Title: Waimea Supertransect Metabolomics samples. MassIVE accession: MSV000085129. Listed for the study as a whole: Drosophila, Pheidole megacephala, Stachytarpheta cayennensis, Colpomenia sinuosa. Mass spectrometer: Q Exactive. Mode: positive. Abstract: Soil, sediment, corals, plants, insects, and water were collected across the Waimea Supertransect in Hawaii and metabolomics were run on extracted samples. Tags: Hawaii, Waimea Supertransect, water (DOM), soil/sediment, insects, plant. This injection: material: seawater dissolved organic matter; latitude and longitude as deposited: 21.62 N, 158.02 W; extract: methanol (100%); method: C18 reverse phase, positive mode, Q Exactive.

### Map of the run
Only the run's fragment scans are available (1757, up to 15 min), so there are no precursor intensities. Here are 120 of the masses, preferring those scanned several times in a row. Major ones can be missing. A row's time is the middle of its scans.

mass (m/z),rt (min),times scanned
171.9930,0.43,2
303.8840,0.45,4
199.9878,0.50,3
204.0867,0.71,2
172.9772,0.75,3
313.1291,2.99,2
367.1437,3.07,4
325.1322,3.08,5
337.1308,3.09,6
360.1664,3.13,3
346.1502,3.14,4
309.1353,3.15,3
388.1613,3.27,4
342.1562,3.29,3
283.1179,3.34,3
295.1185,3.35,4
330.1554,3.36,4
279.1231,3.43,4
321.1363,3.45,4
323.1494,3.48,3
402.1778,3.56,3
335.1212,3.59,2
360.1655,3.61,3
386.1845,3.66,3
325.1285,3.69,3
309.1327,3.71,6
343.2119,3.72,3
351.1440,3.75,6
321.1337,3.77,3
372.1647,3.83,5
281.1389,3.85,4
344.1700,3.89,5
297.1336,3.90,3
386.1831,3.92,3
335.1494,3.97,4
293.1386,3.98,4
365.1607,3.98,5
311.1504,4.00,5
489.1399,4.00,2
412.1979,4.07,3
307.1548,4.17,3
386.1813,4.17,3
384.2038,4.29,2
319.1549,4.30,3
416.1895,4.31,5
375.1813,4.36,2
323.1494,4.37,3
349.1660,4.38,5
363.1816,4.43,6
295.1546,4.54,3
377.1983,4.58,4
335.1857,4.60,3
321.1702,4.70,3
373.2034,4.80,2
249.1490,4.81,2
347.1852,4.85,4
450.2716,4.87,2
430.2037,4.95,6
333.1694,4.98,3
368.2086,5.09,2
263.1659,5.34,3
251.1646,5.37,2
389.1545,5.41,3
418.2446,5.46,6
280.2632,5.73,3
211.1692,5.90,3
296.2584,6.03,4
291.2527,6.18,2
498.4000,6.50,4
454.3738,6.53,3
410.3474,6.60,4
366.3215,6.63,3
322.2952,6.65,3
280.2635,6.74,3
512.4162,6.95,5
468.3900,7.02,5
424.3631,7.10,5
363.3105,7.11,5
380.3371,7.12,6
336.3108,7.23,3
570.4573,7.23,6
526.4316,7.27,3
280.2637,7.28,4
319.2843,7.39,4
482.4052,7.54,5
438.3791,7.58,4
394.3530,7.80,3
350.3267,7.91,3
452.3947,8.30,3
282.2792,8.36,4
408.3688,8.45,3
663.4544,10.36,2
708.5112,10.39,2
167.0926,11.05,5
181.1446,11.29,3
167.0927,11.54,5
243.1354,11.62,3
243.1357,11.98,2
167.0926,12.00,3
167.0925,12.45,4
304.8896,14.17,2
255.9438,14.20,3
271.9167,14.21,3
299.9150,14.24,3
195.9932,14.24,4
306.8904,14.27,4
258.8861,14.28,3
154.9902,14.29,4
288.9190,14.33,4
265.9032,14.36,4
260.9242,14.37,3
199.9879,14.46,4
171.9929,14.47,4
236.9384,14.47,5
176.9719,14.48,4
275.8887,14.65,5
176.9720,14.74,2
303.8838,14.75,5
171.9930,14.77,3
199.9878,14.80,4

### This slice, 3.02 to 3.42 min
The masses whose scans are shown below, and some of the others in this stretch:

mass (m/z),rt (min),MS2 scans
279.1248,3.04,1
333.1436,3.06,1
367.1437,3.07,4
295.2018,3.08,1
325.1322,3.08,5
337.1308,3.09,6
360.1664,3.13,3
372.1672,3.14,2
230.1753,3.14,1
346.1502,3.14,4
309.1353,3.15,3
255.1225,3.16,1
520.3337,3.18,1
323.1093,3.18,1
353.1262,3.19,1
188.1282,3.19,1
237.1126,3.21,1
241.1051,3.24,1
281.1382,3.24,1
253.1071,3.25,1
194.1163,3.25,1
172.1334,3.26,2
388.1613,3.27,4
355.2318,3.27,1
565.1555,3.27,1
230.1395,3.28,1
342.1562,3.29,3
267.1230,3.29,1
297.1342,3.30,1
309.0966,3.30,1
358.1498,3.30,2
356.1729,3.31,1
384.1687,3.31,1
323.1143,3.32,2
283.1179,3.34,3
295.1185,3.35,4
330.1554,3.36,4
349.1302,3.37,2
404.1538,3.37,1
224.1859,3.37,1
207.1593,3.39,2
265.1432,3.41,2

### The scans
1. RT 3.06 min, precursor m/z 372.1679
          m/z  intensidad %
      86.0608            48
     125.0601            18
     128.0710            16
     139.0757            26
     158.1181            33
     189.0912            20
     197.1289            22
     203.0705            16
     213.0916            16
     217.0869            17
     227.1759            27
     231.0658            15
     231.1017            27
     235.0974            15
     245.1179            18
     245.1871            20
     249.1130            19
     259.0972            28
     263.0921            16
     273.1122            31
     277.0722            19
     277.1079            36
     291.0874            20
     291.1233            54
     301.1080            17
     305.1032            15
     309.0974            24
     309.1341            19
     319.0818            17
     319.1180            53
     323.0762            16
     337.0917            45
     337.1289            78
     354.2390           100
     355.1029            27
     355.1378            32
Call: Likely metal adduct ion.

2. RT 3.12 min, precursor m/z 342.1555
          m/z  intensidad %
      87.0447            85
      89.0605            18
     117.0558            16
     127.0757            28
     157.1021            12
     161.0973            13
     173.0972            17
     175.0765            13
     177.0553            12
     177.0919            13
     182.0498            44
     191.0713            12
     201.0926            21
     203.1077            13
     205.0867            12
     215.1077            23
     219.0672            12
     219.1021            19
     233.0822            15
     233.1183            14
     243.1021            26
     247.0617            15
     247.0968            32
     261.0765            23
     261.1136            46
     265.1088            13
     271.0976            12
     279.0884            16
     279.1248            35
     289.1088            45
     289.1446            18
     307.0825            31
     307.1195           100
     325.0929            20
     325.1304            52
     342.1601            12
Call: Probably not a sample metabolite as such: calcium adduct ion, CaC12H30O8+.

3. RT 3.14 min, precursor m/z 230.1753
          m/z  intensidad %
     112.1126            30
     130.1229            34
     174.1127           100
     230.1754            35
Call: [M+H]+ of C12H23NO3, probably Icaridin, CCC(C)OC(=O)N1CCCCC1CCO. Likely class: Piperidines.
Possible structures for C12H23NO3 [M+H]+ (probability): 81% Icaridin, CCC(C)OC(=O)N1CCCCC1CCO; 19% not listed
Peak assignments: m/z 112.1126 C7H14N+ (loss of C5H10O3); m/z 130.1229 C7H16NO+ (*N1CCCCC1CCO); m/z 174.1127 C8H16NO3+ (*OC(=O)N1CCCCC1CCO); m/z 230.1754 precursor

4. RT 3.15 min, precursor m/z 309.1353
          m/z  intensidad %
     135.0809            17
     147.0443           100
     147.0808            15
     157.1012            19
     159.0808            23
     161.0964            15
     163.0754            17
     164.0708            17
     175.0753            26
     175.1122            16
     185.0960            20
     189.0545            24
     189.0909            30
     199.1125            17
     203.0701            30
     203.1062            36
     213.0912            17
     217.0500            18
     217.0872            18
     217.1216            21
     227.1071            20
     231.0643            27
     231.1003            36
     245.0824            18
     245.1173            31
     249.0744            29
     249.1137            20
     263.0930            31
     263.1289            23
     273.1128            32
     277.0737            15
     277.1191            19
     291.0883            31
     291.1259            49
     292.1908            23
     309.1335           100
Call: Probably not a sample metabolite as such: calcium adduct ion, CaC13H26O4Na+.

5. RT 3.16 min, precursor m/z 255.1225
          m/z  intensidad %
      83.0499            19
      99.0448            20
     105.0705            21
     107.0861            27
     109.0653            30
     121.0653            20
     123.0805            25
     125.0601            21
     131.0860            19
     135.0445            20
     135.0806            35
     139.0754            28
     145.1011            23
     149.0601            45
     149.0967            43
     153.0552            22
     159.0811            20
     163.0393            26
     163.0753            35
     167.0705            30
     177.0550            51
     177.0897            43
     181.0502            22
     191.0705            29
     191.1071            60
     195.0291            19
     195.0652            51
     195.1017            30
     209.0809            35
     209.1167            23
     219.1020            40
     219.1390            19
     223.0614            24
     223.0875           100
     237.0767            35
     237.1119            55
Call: C13H19O5+; most likely C13H18O5 as [M+H]+. No structure assigned. This scan alone may not settle the call.
Peak assignments: m/z 83.0499 C5H7O+ (loss of C8H12O4); m/z 99.0448 C5H7O2+ (loss of C8H12O3); m/z 105.0705 C8H9+ (loss of C5H10O5); m/z 107.0861 C8H11+ (loss of C5H8O5); m/z 109.0653 C7H9O+ (loss of C6H10O4); m/z 121.0653 C8H9O+ (loss of C5H10O4); m/z 123.0805 C8H11O+ (loss of C5H8O4); m/z 125.0601 C7H9O2+ (loss of C6H10O3); m/z 131.0860 C10H11+ (loss of C3H8O5); m/z 135.0445 C8H7O2+ (loss of C5H12O3); m/z 135.0806 C9H11O+ (loss of C4H8O4); m/z 139.0754 C8H11O2+ (loss of C5H8O3); m/z 145.1011 C11H13+ (loss of C2H6O5); m/z 149.0601 C9H9O2+ (loss of C4H10O3); m/z 149.0967 C10H13O+ (loss of C3H6O4); m/z 153.0552 C8H9O3+ (loss of C5H10O2); m/z 159.0811 C11H11O+; m/z 163.0753 C10H11O2+ (loss of C3H8O3); m/z 167.0705 C9H11O3+ (loss of C4H8O2); m/z 177.0550 C10H9O3+; m/z 181.0502 C9H9O4+ (loss of C4H10O); m/z 191.0705 C11H11O3+; m/z 191.1071 C12H15O2+ (loss of CH2O2 + H2O); m/z 195.0652 C10H11O4+ (loss of C3H8O); m/z 195.1017 C11H15O3+ (loss of C2H4O2); m/z 209.0809 C11H13O4+ (loss of C2H6O); m/z 219.1020 C13H15O3+ (loss of 2 H2O); m/z 237.1119 C13H17O4+ (loss of H2O)

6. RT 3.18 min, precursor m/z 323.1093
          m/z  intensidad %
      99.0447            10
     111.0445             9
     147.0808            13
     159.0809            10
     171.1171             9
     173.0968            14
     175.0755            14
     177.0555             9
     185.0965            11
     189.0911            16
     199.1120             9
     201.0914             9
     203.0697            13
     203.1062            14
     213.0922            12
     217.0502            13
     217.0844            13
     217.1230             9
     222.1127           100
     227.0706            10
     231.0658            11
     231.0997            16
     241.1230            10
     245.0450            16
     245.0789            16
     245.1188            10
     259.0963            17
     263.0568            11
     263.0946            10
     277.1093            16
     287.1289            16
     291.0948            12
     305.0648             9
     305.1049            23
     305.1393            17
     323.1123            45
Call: Tentative composition C14H20NaO7+. This scan alone may not settle the call.

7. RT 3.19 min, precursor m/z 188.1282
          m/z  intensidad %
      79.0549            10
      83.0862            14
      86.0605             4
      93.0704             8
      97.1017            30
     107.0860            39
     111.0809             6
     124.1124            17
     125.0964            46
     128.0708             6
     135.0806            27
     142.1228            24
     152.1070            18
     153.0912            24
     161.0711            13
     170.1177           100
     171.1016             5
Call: [M+H]+ of C9H17NO3; best candidate, uncertain: 9-amino-9-oxononanoic acid, NC(=O)CCCCCCCC(=O)O. Likely class: Fatty Acyls.
Possible structures for C9H17NO3 [M+H]+ (probability): 53% 9-amino-9-oxononanoic acid, NC(=O)CCCCCCCC(=O)O; 7% 8-amino-7-oxononanoic acid, CC(N)C(=O)CCCCCC(=O)O; 5% 8-amino-2-methyl-8-oxooctanoic acid, CC(CCCCCC(N)=O)C(=O)O; 35% not listed
Peak assignments: m/z 79.0549 C6H7+; m/z 83.0862 C6H11+ (loss of C3H7NO3); m/z 86.0605 C4H8NO+ (loss of C5H10O2); m/z 93.0704 C7H9+; m/z 97.1017 C7H13+ (loss of C2H5NO3); m/z 107.0860 C8H11+; m/z 111.0809 C7H11O+ (loss of C2H7NO2); m/z 124.1124 C8H14N+ (loss of CH2O2 + H2O); m/z 125.0964 C8H13O+ (loss of CH5NO2); m/z 128.0708 C6H10NO2+ (loss of C3H8O); m/z 135.0806 C9H11O+ (loss of 2 H2O + NH3); m/z 142.1228 C8H16NO+ (loss of CH2O2); m/z 152.1070 C9H14NO+ (loss of 2 H2O); m/z 153.0912 C9H13O2+ (loss of H2O + NH3); m/z 170.1177 C9H16NO2+ (loss of H2O); m/z 171.1016 C9H15O3+ (loss of NH3)

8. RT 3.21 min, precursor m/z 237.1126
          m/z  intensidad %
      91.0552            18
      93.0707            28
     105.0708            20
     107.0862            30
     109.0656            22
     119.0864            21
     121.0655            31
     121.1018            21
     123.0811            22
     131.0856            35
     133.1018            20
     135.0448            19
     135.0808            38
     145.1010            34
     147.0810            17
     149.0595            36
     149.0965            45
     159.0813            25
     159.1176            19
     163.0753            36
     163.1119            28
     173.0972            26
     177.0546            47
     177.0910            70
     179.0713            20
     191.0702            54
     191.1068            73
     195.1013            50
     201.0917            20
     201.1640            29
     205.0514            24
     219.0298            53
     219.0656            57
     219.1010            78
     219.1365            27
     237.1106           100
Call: Comes out with scan 5, and together they fit one molecule, C13H18O5, as [M+H]+ there and [M+H-H2O]+ here. From this scan alone: Mass differences fit CH2O2 to 191.1068, C2H4O2 to 177.0910, CH2O2 + H2O to 173.0972, C2H2O3 to 163.1119. Small ions: 159.1176 C12H15+, 145.1010 C11H13+, 133.1018 C10H13+, 131.0856 C10H11+, 123.0811 C8H11O+, 121.1018 C9H13+, 121.0655 C8H9O+, 119.0864 C9H11+, 109.0656 C7H9O+, 107.0862 C8H11+, 105.0708 C8H9+, 93.0707 C7H9+, 91.0552 C7H7+.

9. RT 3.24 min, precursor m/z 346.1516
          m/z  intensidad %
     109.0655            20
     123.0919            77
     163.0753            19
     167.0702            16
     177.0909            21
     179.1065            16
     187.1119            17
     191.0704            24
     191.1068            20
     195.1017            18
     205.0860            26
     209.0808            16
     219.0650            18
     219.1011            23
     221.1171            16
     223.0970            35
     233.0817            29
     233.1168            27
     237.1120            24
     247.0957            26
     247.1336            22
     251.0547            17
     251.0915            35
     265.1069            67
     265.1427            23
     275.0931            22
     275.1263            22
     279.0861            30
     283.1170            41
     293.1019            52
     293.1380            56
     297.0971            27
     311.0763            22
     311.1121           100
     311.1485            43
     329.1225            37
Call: Tentative composition C15H24NO8+. Another ion of the same compound would help confirm this.
Peak assignments: m/z 109.0655 C7H9O+; m/z 163.0753 C10H11O2+ (loss of C5H13NO6); m/z 167.0702 C9H11O3+ (loss of C6H13NO5); m/z 177.0909 C11H13O2+ (loss of C4H11NO6); m/z 179.1065 C11H15O2+ (loss of C4H9NO6); m/z 187.1119 C13H15O+; m/z 191.1068 C12H15O2+ (loss of C3H9NO6); m/z 195.1017 C11H15O3+ (loss of C4H9NO5); m/z 205.0860 C12H13O3+; m/z 209.0808 C11H13O4+ (loss of C4H11NO4); m/z 219.0650 C12H11O4+; m/z 221.1171 C13H17O3+ (loss of C2H7NO5); m/z 223.0970 C12H15O4+ (loss of C3H9NO4); m/z 233.0817 C13H13O4+; m/z 237.1120 C13H17O4+ (loss of C2H7NO4); m/z 251.0547 C12H11O6+; m/z 251.0915 C13H15O5+; m/z 265.1069 C14H17O5+; m/z 275.0931 C15H15O5+; m/z 279.0861 C14H15O6+; m/z 293.1019 C15H17O6+ (loss of 2 H2O + NH3); m/z 297.0971 C14H17O7+

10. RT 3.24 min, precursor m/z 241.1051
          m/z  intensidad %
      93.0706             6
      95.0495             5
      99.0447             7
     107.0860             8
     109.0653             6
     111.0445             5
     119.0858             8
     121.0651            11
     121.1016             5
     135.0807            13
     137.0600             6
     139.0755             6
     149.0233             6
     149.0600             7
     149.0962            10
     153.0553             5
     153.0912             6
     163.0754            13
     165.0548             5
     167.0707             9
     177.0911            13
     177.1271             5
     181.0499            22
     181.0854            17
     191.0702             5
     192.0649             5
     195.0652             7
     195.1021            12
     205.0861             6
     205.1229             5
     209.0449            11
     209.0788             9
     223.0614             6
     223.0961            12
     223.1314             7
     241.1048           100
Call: Tentative composition C10H18NaO5+. Another ion of the same compound would help confirm this.
Peak assignments: m/z 93.0706 C7H9+; m/z 95.0495 C6H7O+; m/z 99.0447 C5H7O2+ (loss of C5H11NaO3); m/z 107.0860 C8H11+; m/z 109.0653 C7H9O+; m/z 111.0445 C6H7O2+; m/z 119.0858 C9H11+; m/z 121.0651 C8H9O+; m/z 121.1016 C9H13+; m/z 135.0807 C9H11O+; m/z 137.0600 C8H9O2+; m/z 139.0755 C8H11O2+; m/z 149.0600 C9H9O2+; m/z 149.0962 C10H13O+; m/z 153.0553 C8H9O3+; m/z 153.0912 C9H13O2+; m/z 163.0754 C10H11O2+; m/z 167.0707 C9H11O3+; m/z 209.0788 C9H14NaO4+ (loss of CH4O); m/z 223.0961 C10H16NaO4+ (loss of H2O); m/z 241.1048 precursor

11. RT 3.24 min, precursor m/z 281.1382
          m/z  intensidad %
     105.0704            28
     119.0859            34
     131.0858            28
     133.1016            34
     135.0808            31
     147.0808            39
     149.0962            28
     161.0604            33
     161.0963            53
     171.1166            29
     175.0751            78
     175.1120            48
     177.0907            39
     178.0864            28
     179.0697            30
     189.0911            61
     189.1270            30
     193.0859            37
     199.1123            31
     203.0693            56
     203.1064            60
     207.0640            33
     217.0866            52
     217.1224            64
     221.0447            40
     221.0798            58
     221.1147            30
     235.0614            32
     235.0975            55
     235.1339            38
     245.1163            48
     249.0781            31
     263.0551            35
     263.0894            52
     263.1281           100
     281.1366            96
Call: Mass differences fit H2O to 263.1281, CH2O2 to 235.1339, C2H6O to 235.0975, CH2O2 + H2O to 217.1224. Small ions: 171.1166 C13H15+, 133.1016 C10H13+, 131.0858 C10H11+, 119.0859 C9H11+, 105.0704 C8H9+.

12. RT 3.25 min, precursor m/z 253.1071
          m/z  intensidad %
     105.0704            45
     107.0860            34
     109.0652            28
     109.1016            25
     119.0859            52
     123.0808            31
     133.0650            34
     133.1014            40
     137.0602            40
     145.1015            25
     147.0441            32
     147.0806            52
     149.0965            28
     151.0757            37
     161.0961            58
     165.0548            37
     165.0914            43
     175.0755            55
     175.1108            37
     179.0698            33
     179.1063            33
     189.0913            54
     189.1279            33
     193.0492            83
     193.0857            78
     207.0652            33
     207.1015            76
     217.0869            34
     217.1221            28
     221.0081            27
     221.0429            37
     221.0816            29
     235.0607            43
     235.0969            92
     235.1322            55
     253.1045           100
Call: Mass differences fit H2O to 235.0969, CH2O2 to 207.1015, C2H4O2 to 193.0857, CH2O2 + H2O to 189.0913. Small ions: 145.1015 C11H13+, 133.1014 C10H13+, 119.0859 C9H11+, 109.1016 C8H13+, 109.0652 C7H9O+, 107.0860 C8H11+, 105.0704 C8H9+.

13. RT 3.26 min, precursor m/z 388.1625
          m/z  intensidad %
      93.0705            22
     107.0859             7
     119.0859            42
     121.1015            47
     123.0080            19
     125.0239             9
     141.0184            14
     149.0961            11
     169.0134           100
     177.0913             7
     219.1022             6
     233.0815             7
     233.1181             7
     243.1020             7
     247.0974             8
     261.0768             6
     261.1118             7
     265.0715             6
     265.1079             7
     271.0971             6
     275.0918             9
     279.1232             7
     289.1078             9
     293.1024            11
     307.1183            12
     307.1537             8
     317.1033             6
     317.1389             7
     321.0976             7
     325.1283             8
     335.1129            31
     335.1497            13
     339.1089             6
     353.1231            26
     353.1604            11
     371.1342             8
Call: C17H26NO9+; most likely C17H22O9 as [M+NH4]+. No structure assigned. This scan alone may not settle the call.
Peak assignments: m/z 93.0705 C7H9+; m/z 107.0859 C8H11+; m/z 119.0859 C9H11+; m/z 121.1015 C9H13+; m/z 125.0239 C6H5O3+; m/z 141.0184 C6H5O4+; m/z 149.0961 C10H13O+; m/z 169.0134 C7H5O5+; m/z 177.0913 C11H13O2+; m/z 219.1022 C13H15O3+ (loss of C4H11NO6); m/z 233.1181 C14H17O3+ (loss of C3H9NO6); m/z 243.1020 C15H15O3+; m/z 247.0974 C14H15O4+; m/z 261.0768 C14H13O5+; m/z 265.1079 C14H17O5+ (loss of C3H9NO4); m/z 271.0971 C16H15O4+; m/z 275.0918 C15H15O5+; m/z 279.1232 C15H19O5+ (loss of C2H7NO4); m/z 289.1078 C16H17O5+; m/z 293.1024 C15H17O6+; m/z 307.1183 C16H19O6+; m/z 317.1033 C17H17O6+; m/z 321.0976 C16H17O7+; m/z 325.1283 C16H21O7+ (loss of CH5NO2); m/z 335.1129 C17H19O7+ (loss of 2 H2O + NH3); m/z 339.1089 C16H19O8+; m/z 353.1231 C17H21O8+ (loss of H2O + NH3); m/z 371.1342 C17H23O9+ (loss of NH3)

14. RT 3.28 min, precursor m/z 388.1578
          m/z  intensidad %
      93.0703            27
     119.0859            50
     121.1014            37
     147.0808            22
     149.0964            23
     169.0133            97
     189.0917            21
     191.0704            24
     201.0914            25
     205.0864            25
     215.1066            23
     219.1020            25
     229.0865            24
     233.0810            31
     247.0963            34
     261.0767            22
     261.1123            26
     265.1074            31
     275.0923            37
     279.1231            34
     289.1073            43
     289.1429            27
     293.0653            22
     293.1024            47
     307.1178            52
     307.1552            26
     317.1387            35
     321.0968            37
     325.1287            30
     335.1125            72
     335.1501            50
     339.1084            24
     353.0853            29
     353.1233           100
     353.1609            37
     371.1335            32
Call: Likely metal adduct ion.

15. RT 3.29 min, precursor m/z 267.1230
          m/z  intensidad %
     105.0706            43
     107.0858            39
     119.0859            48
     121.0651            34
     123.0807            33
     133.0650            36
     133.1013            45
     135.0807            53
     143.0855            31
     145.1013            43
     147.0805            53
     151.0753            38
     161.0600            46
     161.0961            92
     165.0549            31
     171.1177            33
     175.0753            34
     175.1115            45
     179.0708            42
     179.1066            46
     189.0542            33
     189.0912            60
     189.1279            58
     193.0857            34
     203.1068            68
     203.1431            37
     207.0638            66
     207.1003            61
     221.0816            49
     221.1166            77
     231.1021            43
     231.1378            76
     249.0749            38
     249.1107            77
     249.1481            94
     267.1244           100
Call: Ion formula C14H19O5+; adduct and structure open.
Possible structures for C14H18O5 [M+H]+ (probability): 10% CC1C(=O)OC2C(=O)C3(CCC(=O)O3)C(C)CCC12; 90% not listed
Peak assignments: m/z 105.0706 C8H9+ (loss of C6H10O5); m/z 107.0858 C8H11+ (loss of C6H8O5); m/z 119.0859 C9H11+ (loss of C5H8O5); m/z 121.0651 C8H9O+ (loss of C6H10O4); m/z 123.0807 C8H11O+ (loss of C6H8O4); m/z 133.0650 C9H9O+ (loss of C5H10O4); m/z 133.1013 C10H13+ (loss of C4H6O5); m/z 135.0807 C9H11O+ (loss of C5H8O4); m/z 143.0855 C11H11+ (loss of C3H8O5); m/z 145.1013 C11H13+ (loss of C3H6O5); m/z 147.0805 C10H11O+ (loss of C4H8O4); m/z 151.0753 C9H11O2+ (loss of C5H8O3); m/z 161.0600 C10H9O2+ (loss of C4H10O3); m/z 161.0961 C11H13O+ (loss of C3H6O4); m/z 165.0549 C9H9O3+ (loss of C5H10O2); m/z 171.1177 C13H15+ (loss of CH4O5); m/z 175.0753 C11H11O2+ (loss of C3H8O3); m/z 175.1115 C12H15O+ (loss of C2H4O4); m/z 179.0708 C10H11O3+ (loss of C4H8O2); m/z 179.1066 C11H15O2+ (loss of C3H4O3); m/z 189.0912 C12H13O2+ (loss of C2H6O3); m/z 189.1279 C13H17O+ (loss of CH2O4); m/z 203.1068 C13H15O2+ (loss of CH2O2 + H2O); m/z 221.0816 C12H13O4+ (loss of C2H6O); m/z 231.1021 C14H15O3+ (loss of 2 H2O); m/z 267.1244 precursor

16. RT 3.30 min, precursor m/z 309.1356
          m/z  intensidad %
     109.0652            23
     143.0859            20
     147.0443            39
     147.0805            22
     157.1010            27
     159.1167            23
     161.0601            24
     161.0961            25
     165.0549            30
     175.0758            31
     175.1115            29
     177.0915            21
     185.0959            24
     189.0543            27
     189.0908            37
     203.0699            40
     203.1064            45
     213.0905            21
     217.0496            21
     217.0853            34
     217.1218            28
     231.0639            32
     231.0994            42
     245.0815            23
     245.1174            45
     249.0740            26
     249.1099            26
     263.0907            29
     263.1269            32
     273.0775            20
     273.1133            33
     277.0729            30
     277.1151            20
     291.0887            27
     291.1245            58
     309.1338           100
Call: Probably not a sample metabolite as such: calcium adduct ion, CaC13H26O4Na+.

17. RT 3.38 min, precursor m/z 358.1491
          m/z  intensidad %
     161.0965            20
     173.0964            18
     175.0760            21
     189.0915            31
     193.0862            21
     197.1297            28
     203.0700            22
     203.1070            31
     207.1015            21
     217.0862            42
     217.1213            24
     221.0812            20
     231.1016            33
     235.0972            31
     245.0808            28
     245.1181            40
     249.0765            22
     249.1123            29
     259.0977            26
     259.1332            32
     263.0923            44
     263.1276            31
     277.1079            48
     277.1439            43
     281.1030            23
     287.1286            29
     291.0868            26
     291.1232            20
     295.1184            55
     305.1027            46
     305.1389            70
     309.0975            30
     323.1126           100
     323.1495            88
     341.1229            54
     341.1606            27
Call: C16H24NO8+; most likely C16H20O8 as [M+NH4]+. No structure assigned.
Peak assignments: m/z 161.0965 C11H13O+ (loss of C5H11NO7); m/z 173.0964 C12H13O+ (loss of C4H11NO7); m/z 175.0760 C11H11O2+ (loss of C5H13NO6); m/z 189.0915 C12H13O2+ (loss of C4H11NO6); m/z 193.0862 C11H13O3+ (loss of C5H11NO5); m/z 203.1070 C13H15O2+ (loss of C3H9NO6); m/z 207.1015 C12H15O3+ (loss of C4H9NO5); m/z 217.0862 C13H13O3+; m/z 221.0812 C12H13O4+ (loss of C4H11NO4); m/z 231.1016 C14H15O3+; m/z 235.0972 C13H15O4+ (loss of C3H9NO4); m/z 245.0808 C14H13O4+; m/z 245.1181 C15H17O3+; m/z 249.0765 C13H13O5+; m/z 249.1123 C14H17O4+ (loss of C2H7NO4); m/z 259.0977 C15H15O4+; m/z 263.0923 C14H15O5+; m/z 263.1276 C15H19O4+ (loss of CH5NO4); m/z 277.1079 C15H17O5+; m/z 281.1030 C14H17O6+ (loss of C2H7NO2); m/z 291.0868 C15H15O6+; m/z 295.1184 C15H19O6+ (loss of CH5NO2); m/z 305.1027 C16H17O6+ (loss of 2 H2O + NH3); m/z 309.0975 C15H17O7+; m/z 323.1126 C16H19O7+ (loss of H2O + NH3); m/z 341.1229 C16H21O8+ (loss of NH3)

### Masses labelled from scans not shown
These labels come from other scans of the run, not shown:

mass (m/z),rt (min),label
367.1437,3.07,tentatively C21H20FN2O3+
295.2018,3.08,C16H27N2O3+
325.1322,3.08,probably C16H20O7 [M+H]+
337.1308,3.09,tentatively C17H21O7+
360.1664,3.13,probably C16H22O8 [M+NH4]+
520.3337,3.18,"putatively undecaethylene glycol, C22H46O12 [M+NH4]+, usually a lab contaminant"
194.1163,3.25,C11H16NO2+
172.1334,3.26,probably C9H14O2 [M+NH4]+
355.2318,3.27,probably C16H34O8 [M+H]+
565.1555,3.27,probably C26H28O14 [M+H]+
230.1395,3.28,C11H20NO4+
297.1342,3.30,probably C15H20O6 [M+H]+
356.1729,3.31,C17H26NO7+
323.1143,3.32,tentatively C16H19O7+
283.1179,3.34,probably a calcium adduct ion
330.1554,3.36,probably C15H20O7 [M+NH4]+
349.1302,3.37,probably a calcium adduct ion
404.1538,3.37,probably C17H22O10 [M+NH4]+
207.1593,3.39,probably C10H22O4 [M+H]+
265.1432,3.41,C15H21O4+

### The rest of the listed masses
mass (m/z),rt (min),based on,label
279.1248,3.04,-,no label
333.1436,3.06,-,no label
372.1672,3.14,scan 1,probably a metal adduct ion
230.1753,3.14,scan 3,"likely Icaridin, C12H23NO3 [M+H]+"
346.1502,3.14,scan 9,tentatively C15H24NO8+
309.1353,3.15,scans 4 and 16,probably a calcium adduct ion
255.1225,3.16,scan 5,probably C13H18O5 [M+H]+
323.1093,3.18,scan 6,tentatively C14H20NaO7+
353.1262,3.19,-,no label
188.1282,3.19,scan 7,"tentatively 9-amino-9-oxononanoic acid, C9H17NO3 [M+H]+"
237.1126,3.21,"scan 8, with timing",probably [M+H-H2O]+ of the molecule that gives 255.1225 (C13H18O5)
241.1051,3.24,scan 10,tentatively C10H18NaO5+
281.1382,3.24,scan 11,no label
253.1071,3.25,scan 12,no label
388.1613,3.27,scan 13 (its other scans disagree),probably C17H22O9 [M+NH4]+
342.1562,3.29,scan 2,probably a calcium adduct ion
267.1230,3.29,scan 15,C14H19O5+
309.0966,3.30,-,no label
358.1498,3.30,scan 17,probably C16H20O8 [M+NH4]+
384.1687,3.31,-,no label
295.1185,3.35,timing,probably [M+H-H2O]+ of the molecule that gives 330.1554 (C15H20O7)
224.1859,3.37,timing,probably [M+NH4]+ of the molecule that gives 207.1593 (C10H22O4)

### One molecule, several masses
- At 3.16 min, 2 masses probably come from one molecule, C13H18O5: 255.1225 [M+H]+ and 237.1126 [M+H-H2O]+.
- At 3.36 min, 2 masses probably come from one molecule, C15H20O7: 330.1554 [M+NH4]+ and 295.1185 [M+H-H2O]+.
- At 3.39 min, 2 masses probably come from one molecule, C10H22O4: 207.1593 [M+H]+ and 224.1859 [M+NH4]+.